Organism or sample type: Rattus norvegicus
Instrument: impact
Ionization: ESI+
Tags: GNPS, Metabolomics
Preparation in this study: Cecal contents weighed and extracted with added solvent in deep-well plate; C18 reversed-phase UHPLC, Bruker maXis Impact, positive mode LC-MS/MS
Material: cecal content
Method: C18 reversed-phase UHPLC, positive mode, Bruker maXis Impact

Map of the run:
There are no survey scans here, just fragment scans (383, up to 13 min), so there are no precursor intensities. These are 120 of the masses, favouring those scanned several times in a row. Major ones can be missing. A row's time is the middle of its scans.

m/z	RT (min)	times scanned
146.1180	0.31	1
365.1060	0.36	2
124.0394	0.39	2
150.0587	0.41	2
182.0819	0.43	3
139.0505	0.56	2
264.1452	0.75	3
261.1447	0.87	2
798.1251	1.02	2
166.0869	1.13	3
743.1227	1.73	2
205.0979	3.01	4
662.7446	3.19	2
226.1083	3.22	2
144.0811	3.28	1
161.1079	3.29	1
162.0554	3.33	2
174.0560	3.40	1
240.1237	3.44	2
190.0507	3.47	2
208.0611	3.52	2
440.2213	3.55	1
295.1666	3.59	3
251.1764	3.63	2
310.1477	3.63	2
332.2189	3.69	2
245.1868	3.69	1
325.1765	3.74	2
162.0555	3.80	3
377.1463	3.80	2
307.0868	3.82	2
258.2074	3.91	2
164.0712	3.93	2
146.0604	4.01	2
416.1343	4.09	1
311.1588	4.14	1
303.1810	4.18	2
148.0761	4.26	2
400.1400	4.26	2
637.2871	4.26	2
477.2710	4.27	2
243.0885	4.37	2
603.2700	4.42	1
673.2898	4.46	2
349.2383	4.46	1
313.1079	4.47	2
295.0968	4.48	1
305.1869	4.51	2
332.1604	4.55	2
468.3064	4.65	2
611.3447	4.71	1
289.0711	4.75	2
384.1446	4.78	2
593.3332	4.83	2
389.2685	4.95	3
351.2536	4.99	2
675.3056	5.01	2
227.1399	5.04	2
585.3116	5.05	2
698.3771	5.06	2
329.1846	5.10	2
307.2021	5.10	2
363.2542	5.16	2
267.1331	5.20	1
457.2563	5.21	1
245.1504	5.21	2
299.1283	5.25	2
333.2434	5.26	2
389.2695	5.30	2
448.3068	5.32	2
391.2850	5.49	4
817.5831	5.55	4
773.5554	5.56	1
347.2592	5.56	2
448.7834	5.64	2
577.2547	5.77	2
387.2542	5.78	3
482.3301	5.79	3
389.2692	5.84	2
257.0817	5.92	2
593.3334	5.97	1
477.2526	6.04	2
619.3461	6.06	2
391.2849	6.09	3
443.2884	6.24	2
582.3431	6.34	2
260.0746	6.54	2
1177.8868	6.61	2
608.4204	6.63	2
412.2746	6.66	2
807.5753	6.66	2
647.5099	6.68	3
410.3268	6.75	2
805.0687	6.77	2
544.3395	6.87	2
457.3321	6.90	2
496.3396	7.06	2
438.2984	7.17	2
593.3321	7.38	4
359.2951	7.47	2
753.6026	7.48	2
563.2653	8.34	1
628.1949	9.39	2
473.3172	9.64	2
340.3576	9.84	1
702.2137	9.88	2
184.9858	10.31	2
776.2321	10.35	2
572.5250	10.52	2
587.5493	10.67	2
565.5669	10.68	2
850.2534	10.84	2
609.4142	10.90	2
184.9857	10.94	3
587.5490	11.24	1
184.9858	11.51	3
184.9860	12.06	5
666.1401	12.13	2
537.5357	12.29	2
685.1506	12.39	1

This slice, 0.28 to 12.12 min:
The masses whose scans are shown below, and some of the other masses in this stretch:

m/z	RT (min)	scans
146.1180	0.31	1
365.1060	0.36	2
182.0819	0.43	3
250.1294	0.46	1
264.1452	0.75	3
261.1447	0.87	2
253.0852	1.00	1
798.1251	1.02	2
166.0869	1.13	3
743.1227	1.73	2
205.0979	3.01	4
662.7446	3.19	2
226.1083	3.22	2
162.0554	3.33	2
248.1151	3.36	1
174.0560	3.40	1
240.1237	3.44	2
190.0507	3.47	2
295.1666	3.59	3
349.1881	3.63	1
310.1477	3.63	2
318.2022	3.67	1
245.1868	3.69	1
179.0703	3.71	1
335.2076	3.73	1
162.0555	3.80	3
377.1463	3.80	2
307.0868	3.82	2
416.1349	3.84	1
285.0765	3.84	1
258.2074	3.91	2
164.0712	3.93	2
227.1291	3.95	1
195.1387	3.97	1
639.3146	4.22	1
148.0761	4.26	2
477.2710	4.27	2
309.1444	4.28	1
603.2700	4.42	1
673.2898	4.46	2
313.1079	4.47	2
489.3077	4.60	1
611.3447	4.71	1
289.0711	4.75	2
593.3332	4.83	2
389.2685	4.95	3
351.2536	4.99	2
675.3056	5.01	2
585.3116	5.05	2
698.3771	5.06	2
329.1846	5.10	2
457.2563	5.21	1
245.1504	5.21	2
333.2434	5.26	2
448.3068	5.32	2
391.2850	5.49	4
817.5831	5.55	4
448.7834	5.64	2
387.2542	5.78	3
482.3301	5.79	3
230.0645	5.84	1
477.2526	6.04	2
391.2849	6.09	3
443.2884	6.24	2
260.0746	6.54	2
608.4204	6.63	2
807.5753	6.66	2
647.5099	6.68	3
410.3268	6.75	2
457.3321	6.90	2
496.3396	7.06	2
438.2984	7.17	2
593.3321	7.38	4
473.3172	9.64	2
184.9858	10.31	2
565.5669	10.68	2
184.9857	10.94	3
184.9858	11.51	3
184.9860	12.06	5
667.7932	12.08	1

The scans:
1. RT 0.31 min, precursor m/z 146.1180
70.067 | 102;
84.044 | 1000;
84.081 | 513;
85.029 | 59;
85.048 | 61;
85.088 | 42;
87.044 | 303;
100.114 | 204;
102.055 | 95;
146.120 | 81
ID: The ion is C7H16NO2+.
Peak formulas, by exact mass: m/z 84.044 C4H6NO+; m/z 84.081 C5H10N+ loss of C2H6O2; m/z 87.044 C4H7O2+ loss of C3H9N; m/z 102.055 C4H8NO2+ loss of C3H8

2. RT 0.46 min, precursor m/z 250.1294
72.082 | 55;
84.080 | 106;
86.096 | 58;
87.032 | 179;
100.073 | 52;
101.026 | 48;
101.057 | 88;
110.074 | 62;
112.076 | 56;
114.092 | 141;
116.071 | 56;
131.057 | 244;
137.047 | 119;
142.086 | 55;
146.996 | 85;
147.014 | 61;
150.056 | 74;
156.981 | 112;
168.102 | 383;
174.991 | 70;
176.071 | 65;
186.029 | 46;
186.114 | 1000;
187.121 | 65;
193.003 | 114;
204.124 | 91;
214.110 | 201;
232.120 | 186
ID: Likely formula C10H19NO6 ([M+H]+, ion C10H20NO6+). Class: Carboxylic acids and derivatives.
Structure candidates for C10H19NO6 [M+H]+, most likely first: CC(C)C(NCC(=O)C(O)C(O)CO)C(=O)O 10%; CC(C)C(NCC1(O)OCC(O)C1O)C(=O)O (in silico) 6%; CC(C)C(NC(C=O)C(O)C(O)CO)C(=O)O (in silico) 3%; other 81%
Peak formulas, by exact mass: m/z 86.096 C5H12N+; m/z 112.076 C6H10NO+; m/z 114.092 C6H12NO+; m/z 116.071 C5H10NO2+; m/z 137.047 C7H7NO2+•; m/z 142.086 C7H12NO2+; m/z 150.056 C8H8NO2+; m/z 168.102 C9H14NO2+; m/z 186.114 C9H16NO3+ loss of CH2O2 + H2O; m/z 204.124 C9H18NO4+ loss of CH2O2

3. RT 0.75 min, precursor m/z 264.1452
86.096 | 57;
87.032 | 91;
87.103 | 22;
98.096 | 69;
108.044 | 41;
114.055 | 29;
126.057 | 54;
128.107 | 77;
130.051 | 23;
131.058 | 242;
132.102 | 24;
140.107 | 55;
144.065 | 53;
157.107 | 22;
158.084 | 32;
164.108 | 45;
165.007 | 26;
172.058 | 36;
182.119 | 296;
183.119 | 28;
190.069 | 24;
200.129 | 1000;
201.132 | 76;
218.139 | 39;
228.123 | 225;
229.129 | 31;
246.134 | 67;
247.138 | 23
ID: Likely formula C11H21NO6 ([M+H]+, ion C11H22NO6+).
Structure candidates for C11H21NO6 [M+H]+, most likely first: CC(C)CC(NCC(=O)C(O)C(O)CO)C(=O)O 19%; CC(C)CC(NCC1(O)OCC(O)C1O)C(=O)O (in silico) 16%; other 65%
Peak formulas, by exact mass: m/z 86.096 C5H12N+; m/z 98.096 C6H12N+; m/z 108.044 C6H6NO+; m/z 128.107 C7H14NO+; m/z 140.107 C8H14NO+; m/z 144.065 C6H10NO3+; m/z 164.108 C10H14NO+; m/z 182.119 C10H16NO2+; m/z 200.129 C10H18NO3+ loss of CH2O2 + H2O; m/z 228.123 C11H18NO4+ loss of 2 H2O; m/z 246.134 C11H20NO5+ loss of H2O

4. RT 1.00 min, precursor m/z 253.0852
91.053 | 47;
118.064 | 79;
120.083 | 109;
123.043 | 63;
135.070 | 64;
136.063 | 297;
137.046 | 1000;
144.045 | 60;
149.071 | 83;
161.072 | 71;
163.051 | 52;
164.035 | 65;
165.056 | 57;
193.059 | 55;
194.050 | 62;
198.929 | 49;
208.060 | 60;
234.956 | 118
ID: Ranked ion formulas (unconfirmed): C11H14ClN4O+, score 0.20. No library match.

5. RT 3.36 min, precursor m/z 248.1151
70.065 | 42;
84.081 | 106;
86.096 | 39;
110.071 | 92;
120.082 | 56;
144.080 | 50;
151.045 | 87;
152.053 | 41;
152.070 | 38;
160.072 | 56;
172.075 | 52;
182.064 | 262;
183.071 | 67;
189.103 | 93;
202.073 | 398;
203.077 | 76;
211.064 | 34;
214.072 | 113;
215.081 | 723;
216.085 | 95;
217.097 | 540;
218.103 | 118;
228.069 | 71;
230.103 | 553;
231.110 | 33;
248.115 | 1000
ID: Tentative composition C11H14N5O2+.
Structure candidates for C11H13N5O2 [M+H]+, most likely first: CC(CO)c1cn2c3nc[nH]c3c(=O)n(C)c2n1 (in silico) 13%; other 87%
Peak formulas, by exact mass: m/z 70.065 C4H8N+; m/z 84.081 C5H10N+; m/z 110.071 C5H8N3+; m/z 152.070 C8H10NO2+ loss of C3H4N4; m/z 202.073 C9H8N5O+ loss of C2H6O; m/z 214.072 C10H8N5O+; m/z 215.081 C10H9N5O+•; m/z 217.097 C10H11N5O+•; m/z 230.103 C11H12N5O+ loss of H2O; m/z 248.115 precursor

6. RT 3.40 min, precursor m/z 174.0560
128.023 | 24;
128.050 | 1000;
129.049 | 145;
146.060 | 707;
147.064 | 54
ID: Tentatively 2-quinolinecarboxylic acid, O=C(O)c1ccc2ccccc2n1 (C10H7NO2, [M+H]+).
Structure candidates for C10H7NO2 [M+H]+, most likely first: 2-quinolinecarboxylic acid, O=C(O)c1ccc2ccccc2n1 64%; other 36%
Peak formulas, by exact mass: m/z 128.050 C9H6N+ loss of CH2O2; m/z 146.060 C9H8NO+ loss of CO

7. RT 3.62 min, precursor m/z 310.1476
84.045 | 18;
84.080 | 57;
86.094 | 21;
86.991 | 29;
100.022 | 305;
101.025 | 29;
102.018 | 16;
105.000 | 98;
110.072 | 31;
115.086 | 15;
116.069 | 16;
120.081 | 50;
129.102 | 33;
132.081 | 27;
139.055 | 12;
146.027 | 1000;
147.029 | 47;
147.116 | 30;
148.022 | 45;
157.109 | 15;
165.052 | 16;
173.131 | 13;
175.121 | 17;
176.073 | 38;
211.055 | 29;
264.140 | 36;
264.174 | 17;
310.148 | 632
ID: Tentative composition C16H24NO3S+.
Structure candidates for C16H23NO3S [M+H]+, most likely first: CCC(C)(C)c1ccc(OCC2NC(C(=O)O)CS2)cc1 16%; Cc1ccc(C(C)(C)C)c(OCC2NC(C(=O)O)CS2)c1 6%; other 78%
Peak formulas, by exact mass: m/z 84.080 C5H10N+; m/z 100.022 C4H6NS+; m/z 105.000 C3H5O2S+; m/z 120.081 C8H10N+; m/z 146.027 C5H8NO2S+; m/z 148.022 C8H6NS+; m/z 310.148 precursor

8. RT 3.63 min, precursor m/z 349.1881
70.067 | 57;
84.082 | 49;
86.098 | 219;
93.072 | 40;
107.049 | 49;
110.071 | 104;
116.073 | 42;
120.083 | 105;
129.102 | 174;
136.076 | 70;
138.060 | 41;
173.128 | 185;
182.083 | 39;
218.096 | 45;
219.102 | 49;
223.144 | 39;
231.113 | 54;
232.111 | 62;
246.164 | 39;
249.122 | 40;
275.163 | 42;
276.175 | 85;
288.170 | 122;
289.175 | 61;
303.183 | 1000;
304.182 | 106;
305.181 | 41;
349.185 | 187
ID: Precursor loses CH2O2 to 303.183. Low-mass fragments fit 110.071 C5H8N3+, 86.098 C5H12N+. Commonly read as 86.098 (leucine or isoleucine immonium), though other structures fit. Ranked ion formulas (unconfirmed): C17H25N4O4+, score 0.28. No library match.

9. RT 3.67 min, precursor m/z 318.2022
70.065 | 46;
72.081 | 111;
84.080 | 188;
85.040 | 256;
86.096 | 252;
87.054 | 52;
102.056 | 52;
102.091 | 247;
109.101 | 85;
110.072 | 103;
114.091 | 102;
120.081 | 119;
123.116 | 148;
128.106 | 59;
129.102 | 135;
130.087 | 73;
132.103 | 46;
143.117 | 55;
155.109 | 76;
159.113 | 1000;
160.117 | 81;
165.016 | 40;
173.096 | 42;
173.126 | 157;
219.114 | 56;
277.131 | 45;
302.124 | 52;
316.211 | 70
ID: Likely formula C14H27N3O5 ([M+H]+, ion C14H28N3O5+). Class: Carboxylic acids and derivatives.
Structure candidates for C14H27N3O5 [M+H]+, most likely first: Ser-Val-Leu, CC(C)CC(NC(=O)C(NC(=O)C(N)CO)C(C)C)C(=O)O 13%; Ser-Val-Ile, CCC(C)C(NC(=O)C(NC(=O)C(N)CO)C(C)C)C(=O)O 7%; other 80%
Peak formulas, by exact mass: m/z 70.065 C4H8N+; m/z 72.081 C4H10N+; m/z 84.080 C5H10N+; m/z 85.040 C3H5N2O+; m/z 86.096 C5H12N+; m/z 102.056 C4H8NO2+; m/z 102.091 C5H12NO+; m/z 109.101 C8H13+; m/z 110.072 C5H8N3+; m/z 114.091 C6H12NO+; m/z 120.081 C8H10N+; m/z 123.116 C9H15+; m/z 128.106 C7H14NO+; m/z 129.102 C6H13N2O+; m/z 130.087 C6H12NO2+; m/z 132.103 C6H14NO2+; m/z 143.117 C7H15N2O+; m/z 159.113 C7H15N2O2+; m/z 173.096 C12H13O+; m/z 219.114 C12H15N2O2+

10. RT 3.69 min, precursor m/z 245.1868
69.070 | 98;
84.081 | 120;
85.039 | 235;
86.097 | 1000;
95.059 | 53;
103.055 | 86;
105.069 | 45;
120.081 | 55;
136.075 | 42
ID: Likely formula C12H24N2O3 ([M+H]+, ion C12H25N2O3+).
Structure candidates for C12H24N2O3 [M+H]+, most likely first: H-Leu-Ile-OH, CCC(C)C(NC(=O)C(N)CC(C)C)C(=O)O 7%; Leucylleucine, CC(C)CC(N)C(=O)NC(CC(C)C)C(=O)O 5%; other 88%
Peak formulas, by exact mass: m/z 69.070 C5H9+; m/z 84.081 C5H10N+; m/z 85.039 C3H5N2O+; m/z 86.097 C5H12N+; m/z 103.055 C8H7+; m/z 120.081 C8H10N+

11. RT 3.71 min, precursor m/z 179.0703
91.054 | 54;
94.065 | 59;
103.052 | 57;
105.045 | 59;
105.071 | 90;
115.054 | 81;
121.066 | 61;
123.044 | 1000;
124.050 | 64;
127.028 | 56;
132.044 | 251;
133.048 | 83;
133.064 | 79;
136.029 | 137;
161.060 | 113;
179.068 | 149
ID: Likely formula C10H10O3 ([M+H]+, ion C10H11O3+).
Peak formulas, by exact mass: m/z 91.054 C7H7+ loss of C3H4O3; m/z 105.071 C8H9+ loss of C2H2O3; m/z 115.054 C9H7+ loss of CH2O2 + H2O; m/z 123.044 C7H7O2+ loss of C3H4O; m/z 133.064 C9H9O+ loss of CH2O2; m/z 161.060 C10H9O2+ loss of H2O; m/z 179.068 precursor

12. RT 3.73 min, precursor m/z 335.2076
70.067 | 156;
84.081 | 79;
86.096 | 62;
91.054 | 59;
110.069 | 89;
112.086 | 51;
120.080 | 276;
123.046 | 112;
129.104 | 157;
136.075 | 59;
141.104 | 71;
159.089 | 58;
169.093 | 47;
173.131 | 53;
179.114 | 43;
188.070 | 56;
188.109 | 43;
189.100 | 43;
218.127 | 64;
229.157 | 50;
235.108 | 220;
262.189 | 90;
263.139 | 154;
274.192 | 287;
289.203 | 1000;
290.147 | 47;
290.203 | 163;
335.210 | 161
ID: Precursor loses CH2O2 to 289.203. Low-mass fragments fit 91.054 C7H7+, 86.096 C5H12N+, 84.081 C5H10N+. Ranked ion formulas (unconfirmed): C17H27N4O3+, score 0.25. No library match.

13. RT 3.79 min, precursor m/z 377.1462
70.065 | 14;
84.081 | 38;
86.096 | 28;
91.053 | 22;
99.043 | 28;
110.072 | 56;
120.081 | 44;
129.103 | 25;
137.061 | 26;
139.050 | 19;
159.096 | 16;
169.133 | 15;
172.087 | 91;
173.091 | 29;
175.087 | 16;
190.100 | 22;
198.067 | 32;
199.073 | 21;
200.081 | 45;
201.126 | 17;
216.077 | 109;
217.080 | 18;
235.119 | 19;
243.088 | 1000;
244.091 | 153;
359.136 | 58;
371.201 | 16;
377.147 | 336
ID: C17H20N4O6, [M+H]+: Riboflavin or an isomer (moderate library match). Cc1cc2nc3c(=O)[nH]c(=O)nc-3n(CC(O)C(O)C(O)CO)c2cc1C.
Peak formulas, by exact mass: m/z 99.043 C5H7O2+; m/z 172.087 C10H10N3+; m/z 198.067 C11H8N3O+; m/z 200.081 C11H10N3O+; m/z 359.136 C17H19N4O5+ loss of H2O; m/z 377.147 precursor

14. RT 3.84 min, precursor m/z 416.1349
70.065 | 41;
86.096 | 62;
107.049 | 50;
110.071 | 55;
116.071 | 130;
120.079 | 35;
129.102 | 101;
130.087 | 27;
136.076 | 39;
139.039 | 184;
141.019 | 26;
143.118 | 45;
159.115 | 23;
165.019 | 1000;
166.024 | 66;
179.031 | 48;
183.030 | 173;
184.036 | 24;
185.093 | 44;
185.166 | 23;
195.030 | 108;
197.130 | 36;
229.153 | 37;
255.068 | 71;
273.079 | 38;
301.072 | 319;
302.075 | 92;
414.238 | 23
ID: Likely formula C21H21NO8 ([M+H]+, ion C21H22NO8+).
Peak formulas, by exact mass: m/z 70.065 C4H8N+; m/z 86.096 C5H12N+; m/z 107.049 C7H7O+; m/z 116.071 C5H10NO2+; m/z 139.039 C7H7O3+; m/z 165.019 C8H5O4+; m/z 183.030 C8H7O5+; m/z 301.072 C16H13O6+

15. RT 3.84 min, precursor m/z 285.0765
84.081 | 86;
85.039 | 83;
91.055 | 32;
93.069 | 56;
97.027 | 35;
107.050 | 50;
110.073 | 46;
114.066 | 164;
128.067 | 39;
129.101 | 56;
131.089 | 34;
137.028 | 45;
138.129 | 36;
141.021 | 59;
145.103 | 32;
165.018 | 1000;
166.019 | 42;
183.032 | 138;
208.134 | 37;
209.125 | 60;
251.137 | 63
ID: Low-mass fragments fit 107.050 C7H7O+, 93.069 C7H9+, 85.039 C3H5N2O+, 84.081 C5H10N+. Ranked ion formulas (unconfirmed): C9H13N6O3S+, score 0.14. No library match.

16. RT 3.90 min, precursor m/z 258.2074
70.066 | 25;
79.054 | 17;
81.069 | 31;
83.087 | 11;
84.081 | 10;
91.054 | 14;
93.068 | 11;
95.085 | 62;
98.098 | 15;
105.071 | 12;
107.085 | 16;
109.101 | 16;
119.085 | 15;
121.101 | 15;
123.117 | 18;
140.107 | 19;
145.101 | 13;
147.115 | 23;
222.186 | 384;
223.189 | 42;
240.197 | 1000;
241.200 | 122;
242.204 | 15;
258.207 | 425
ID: Likely formula C14H27NO3 ([M+H]+, ion C14H28NO3+).
Structure candidates for C14H27NO3 [M+H]+, most likely first: CC1NC(CCCCCCCC(=O)O)CCC1O 21%; other 79%
Peak formulas, by exact mass: m/z 95.085 C7H11+; m/z 222.186 C14H24NO+ loss of 2 H2O; m/z 240.197 C14H26NO2+ loss of H2O; m/z 258.207 precursor

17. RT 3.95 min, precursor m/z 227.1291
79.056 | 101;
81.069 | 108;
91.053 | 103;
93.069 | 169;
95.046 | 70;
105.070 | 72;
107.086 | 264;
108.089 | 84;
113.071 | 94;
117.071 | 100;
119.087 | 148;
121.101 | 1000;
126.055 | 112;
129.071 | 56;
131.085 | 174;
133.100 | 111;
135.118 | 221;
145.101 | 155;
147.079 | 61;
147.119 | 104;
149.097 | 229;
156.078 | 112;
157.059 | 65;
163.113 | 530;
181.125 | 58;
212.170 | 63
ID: Likely formula C12H18O4 ([M+H]+, ion C12H19O4+).
Structure candidates for C12H18O4 [M+H]+, most likely first: 12-hydroxyjasmonic acid, O=C(O)CC1CCC(=O)C1CC=CCCO 16%; 5-[4-(5-oxooxolan-2-yl)butyl]oxolan-2-one, O=C1CCC(CCCCC2CCC(=O)O2)O1 10%; 3-(2-oxo-1-oxaspiro[4.5]decan-4-yl)propanoic acid, O=C(O)CCC1CC(=O)OC12CCCCC2 3%; other 71%
Peak formulas, by exact mass: m/z 81.069 C6H9+; m/z 91.053 C7H7+; m/z 105.070 C8H9+; m/z 107.086 C8H11+; m/z 117.071 C9H9+; m/z 119.087 C9H11+; m/z 121.101 C9H13+; m/z 129.071 C10H9+; m/z 131.085 C10H11+; m/z 145.101 C11H13+; m/z 149.097 C10H13O+ loss of C2H6O3; m/z 163.113 C11H15O+ loss of CH2O2 + H2O

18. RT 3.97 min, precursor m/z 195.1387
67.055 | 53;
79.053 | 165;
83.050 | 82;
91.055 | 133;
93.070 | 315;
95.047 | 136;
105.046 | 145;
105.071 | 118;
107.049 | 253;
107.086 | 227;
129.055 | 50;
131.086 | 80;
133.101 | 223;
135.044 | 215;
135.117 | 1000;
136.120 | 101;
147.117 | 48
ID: The ion is C12H19O2+.
Structure candidates for C12H20O3 [M+H-H2O]+, most likely first: CC(=O)OC1CC(C(C)(C)O)CC=C1C 19%; (2-hydroxy-2-methyl-5-prop-1-en-2-ylcyclohexyl) acetate, C=C(C)C1CCC(C)(O)C(OC(C)=O)C1 13%; other 68%
Peak formulas, by exact mass: m/z 67.055 C5H7+; m/z 83.050 C5H7O+; m/z 91.055 C7H7+; m/z 93.070 C7H9+; m/z 105.071 C8H9+ loss of C4H10O2; m/z 107.049 C7H7O+ loss of C5H12O; m/z 107.086 C8H11+ loss of C4H8O2; m/z 131.086 C10H11+; m/z 133.101 C10H13+ loss of C2H6O2; m/z 135.117 C10H15+ loss of C2H4O2; m/z 147.117 C11H15+ loss of CH4O2

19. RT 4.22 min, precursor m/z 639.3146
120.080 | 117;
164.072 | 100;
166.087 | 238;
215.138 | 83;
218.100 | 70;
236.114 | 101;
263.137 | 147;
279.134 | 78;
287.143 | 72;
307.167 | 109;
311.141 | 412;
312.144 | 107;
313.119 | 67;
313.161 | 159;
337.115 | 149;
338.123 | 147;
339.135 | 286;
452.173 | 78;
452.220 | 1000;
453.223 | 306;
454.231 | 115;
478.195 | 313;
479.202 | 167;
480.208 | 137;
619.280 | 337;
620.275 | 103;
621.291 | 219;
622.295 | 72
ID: Formula: undetermined. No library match.

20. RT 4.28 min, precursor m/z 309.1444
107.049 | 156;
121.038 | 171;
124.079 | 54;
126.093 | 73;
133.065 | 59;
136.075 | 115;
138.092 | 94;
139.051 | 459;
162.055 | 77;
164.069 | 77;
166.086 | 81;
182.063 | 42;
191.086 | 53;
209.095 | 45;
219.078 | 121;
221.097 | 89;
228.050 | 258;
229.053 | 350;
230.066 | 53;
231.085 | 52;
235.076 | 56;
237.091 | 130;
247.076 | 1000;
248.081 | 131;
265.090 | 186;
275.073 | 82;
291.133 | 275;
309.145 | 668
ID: Precursor loses H2O to 291.133. Low-mass fragments fit 138.092 C8H12NO+. Formula: undetermined. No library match.

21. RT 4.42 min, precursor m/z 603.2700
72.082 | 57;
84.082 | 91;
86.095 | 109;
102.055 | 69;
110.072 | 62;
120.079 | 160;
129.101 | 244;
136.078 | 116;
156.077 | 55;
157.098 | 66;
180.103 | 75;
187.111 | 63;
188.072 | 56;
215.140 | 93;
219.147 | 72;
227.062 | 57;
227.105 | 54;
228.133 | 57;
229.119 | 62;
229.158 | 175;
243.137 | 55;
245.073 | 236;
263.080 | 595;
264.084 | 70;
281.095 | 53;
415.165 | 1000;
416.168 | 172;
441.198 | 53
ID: Low-mass fragments fit 102.055 C4H8NO2+, 84.082 C5H10N+. Formula: undetermined. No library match.

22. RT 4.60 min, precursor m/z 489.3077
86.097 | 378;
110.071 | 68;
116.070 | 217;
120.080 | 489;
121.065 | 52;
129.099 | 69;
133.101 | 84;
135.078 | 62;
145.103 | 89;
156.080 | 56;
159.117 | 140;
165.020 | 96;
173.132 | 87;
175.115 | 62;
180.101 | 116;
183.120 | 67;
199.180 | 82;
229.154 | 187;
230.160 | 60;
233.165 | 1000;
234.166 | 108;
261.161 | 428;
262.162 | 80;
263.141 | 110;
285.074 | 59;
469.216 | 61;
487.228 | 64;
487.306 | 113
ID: Tentative composition C26H41N4O5+.
Peak formulas, by exact mass: m/z 86.097 C5H12N+; m/z 110.071 C5H8N3+; m/z 116.070 C5H10NO2+; m/z 120.080 C8H10N+; m/z 121.065 C8H9O+; m/z 133.101 C10H13+; m/z 159.117 C12H15+; m/z 173.132 C13H17+; m/z 180.101 C10H14NO2+; m/z 199.180 C11H23N2O+; m/z 229.154 C11H21N2O3+; m/z 233.165 C14H21N2O+; m/z 261.161 C15H21N2O2+; m/z 263.141 C17H17N3+•

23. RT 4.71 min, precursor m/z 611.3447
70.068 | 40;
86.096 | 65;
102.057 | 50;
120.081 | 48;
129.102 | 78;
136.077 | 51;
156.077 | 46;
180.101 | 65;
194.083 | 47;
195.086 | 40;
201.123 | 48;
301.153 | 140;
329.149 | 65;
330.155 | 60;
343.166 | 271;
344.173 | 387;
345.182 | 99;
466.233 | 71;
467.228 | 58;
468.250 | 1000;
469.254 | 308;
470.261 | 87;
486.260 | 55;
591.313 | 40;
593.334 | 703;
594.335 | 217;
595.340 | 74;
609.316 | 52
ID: Likely formula C33H46N4O7 ([M+H]+, ion C33H47N4O7+).
Peak formulas, by exact mass: m/z 86.096 C5H12N+; m/z 120.081 C8H10N+; m/z 129.102 C6H13N2O+; m/z 136.077 C8H10NO+; m/z 156.077 C6H10N3O2+; m/z 180.101 C10H14NO2+; m/z 201.123 C9H17N2O3+; m/z 329.149 C18H21N2O4+; m/z 330.155 C15H24NO7+; m/z 343.166 C19H23N2O4+; m/z 344.173 C19H24N2O4+•; m/z 345.182 C19H25N2O4+; m/z 466.233 C26H32N3O5+; m/z 467.228 C25H31N4O5+; m/z 468.250 C26H34N3O5+; m/z 486.260 C26H36N3O6+; m/z 593.334 C33H45N4O6+ loss of H2O

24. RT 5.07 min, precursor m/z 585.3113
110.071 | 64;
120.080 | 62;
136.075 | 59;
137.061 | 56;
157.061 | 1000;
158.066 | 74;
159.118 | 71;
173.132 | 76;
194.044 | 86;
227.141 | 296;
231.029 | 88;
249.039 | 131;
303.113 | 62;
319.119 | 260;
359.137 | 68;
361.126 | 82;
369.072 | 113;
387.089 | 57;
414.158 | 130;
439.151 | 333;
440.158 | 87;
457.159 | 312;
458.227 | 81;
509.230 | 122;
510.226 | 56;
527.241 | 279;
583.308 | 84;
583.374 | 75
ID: Low-mass fragments fit 159.118 C12H15+. Formula: undetermined. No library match.

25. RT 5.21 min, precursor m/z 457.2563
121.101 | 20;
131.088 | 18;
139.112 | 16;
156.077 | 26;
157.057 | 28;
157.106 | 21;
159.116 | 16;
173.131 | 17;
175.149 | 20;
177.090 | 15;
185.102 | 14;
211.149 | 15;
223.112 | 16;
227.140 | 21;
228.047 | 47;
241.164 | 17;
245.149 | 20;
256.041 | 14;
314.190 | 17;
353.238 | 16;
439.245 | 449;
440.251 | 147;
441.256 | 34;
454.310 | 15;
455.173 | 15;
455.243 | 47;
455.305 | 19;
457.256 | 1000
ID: Tentative composition C25H38NaO6+.
Peak formulas, by exact mass: m/z 121.101 C9H13+; m/z 175.149 C13H19+; m/z 227.140 C14H20NaO+; m/z 439.245 C25H36NaO5+ loss of H2O; m/z 457.256 precursor

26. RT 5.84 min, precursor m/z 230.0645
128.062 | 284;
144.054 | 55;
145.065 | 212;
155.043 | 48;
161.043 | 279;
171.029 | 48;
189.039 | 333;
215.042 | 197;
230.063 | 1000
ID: The ion is C13H12NOS+. This scan alone may not settle the call.
Peak formulas, by exact mass: m/z 128.062 C10H8+•; m/z 145.065 C10H9O+ loss of C3H3NS; m/z 161.043 C10H9S+ loss of C3H3NO; m/z 215.042 C12H9NOS+•; m/z 230.063 precursor

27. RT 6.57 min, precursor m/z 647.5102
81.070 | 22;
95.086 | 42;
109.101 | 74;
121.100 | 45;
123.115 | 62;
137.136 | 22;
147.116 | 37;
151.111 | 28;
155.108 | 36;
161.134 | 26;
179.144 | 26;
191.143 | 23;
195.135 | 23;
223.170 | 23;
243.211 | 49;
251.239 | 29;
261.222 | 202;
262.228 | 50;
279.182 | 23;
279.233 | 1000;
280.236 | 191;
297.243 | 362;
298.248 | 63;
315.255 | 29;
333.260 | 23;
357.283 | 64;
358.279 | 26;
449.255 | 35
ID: Tentative composition C36H71O9+.
Peak formulas, by exact mass: m/z 95.086 C7H11+; m/z 109.101 C8H13+; m/z 121.100 C9H13+; m/z 243.211 C18H27+; m/z 261.222 C18H29O+; m/z 279.233 C18H31O2+; m/z 297.243 C18H33O3+

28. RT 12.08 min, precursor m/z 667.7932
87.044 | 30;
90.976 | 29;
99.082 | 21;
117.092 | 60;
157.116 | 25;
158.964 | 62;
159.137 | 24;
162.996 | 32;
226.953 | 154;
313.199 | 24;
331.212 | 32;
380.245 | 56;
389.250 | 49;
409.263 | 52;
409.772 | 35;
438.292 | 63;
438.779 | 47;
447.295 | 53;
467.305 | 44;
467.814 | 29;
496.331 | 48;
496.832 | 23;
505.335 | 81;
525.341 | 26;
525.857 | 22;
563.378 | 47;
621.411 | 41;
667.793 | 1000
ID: Low-mass fragments fit 117.092 C6H13O2+, 87.044 C4H7O2+. Formula: undetermined. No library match.

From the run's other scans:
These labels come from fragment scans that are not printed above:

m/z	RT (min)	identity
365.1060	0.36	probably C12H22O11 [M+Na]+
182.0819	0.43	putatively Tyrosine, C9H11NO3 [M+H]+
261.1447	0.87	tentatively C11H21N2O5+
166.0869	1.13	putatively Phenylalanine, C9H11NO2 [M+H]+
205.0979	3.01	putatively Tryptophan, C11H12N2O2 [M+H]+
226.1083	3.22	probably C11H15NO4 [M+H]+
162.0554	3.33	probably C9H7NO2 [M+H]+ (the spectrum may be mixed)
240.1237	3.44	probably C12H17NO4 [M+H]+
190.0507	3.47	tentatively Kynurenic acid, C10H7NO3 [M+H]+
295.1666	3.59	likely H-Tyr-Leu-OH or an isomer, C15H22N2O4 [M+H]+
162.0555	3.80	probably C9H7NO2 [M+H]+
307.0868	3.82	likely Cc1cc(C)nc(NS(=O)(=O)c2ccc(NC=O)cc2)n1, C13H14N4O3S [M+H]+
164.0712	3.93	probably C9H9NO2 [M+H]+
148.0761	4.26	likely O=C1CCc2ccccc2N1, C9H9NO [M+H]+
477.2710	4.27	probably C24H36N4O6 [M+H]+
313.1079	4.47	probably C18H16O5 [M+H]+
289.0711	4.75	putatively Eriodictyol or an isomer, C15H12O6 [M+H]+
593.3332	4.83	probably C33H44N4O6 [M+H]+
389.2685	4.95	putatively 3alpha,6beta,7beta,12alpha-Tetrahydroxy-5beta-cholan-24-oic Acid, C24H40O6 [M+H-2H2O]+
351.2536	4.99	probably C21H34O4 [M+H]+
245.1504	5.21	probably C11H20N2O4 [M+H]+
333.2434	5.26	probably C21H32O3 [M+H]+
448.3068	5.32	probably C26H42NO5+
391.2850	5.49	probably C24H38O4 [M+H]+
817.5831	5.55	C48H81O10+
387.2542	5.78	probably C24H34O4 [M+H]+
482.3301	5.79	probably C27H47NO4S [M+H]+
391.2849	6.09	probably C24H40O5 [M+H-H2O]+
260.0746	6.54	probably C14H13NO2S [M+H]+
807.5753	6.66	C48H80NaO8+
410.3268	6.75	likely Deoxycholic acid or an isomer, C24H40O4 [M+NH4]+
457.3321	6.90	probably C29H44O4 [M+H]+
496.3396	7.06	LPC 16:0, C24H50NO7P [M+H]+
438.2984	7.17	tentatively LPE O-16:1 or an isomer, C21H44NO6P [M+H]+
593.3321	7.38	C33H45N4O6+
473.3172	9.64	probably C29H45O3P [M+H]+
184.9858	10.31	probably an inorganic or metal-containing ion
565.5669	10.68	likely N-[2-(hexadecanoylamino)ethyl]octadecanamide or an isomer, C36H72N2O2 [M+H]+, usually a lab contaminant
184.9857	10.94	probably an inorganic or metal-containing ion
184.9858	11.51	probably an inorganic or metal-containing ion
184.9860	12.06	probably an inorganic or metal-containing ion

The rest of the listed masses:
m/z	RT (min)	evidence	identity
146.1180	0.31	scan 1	C7H16NO2+
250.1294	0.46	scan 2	probably C10H19NO6 [M+H]+
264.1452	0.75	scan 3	probably C11H21NO6 [M+H]+
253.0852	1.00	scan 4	unknown
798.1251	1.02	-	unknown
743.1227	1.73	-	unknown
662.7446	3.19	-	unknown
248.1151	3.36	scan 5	tentatively C11H14N5O2+
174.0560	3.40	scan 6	tentatively 2-quinolinecarboxylic acid, C10H7NO2 [M+H]+
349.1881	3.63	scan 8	unknown
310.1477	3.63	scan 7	tentatively C16H24NO3S+
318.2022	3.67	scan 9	probably C14H27N3O5 [M+H]+
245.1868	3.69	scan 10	probably C12H24N2O3 [M+H]+
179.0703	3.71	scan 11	probably C10H10O3 [M+H]+
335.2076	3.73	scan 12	unknown
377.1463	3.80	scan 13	tentatively Riboflavin or an isomer, C17H20N4O6 [M+H]+
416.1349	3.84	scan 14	probably C21H21NO8 [M+H]+
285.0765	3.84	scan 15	unknown
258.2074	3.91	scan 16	probably C14H27NO3 [M+H]+
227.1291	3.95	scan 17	probably C12H18O4 [M+H]+
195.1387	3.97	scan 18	C12H19O2+
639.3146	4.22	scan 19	unknown
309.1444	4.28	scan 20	unknown
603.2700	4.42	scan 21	unknown
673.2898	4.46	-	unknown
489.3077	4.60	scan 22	tentatively C26H41N4O5+
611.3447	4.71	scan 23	probably C33H46N4O7 [M+H]+
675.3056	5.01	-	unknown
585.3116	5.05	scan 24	unknown
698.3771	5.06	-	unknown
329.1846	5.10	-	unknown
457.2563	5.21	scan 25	tentatively C25H38NaO6+
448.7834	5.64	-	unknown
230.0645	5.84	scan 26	probably C13H12NOS+
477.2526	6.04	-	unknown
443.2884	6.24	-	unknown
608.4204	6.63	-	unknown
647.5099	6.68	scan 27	tentatively C36H71O9+
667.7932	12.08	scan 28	unknown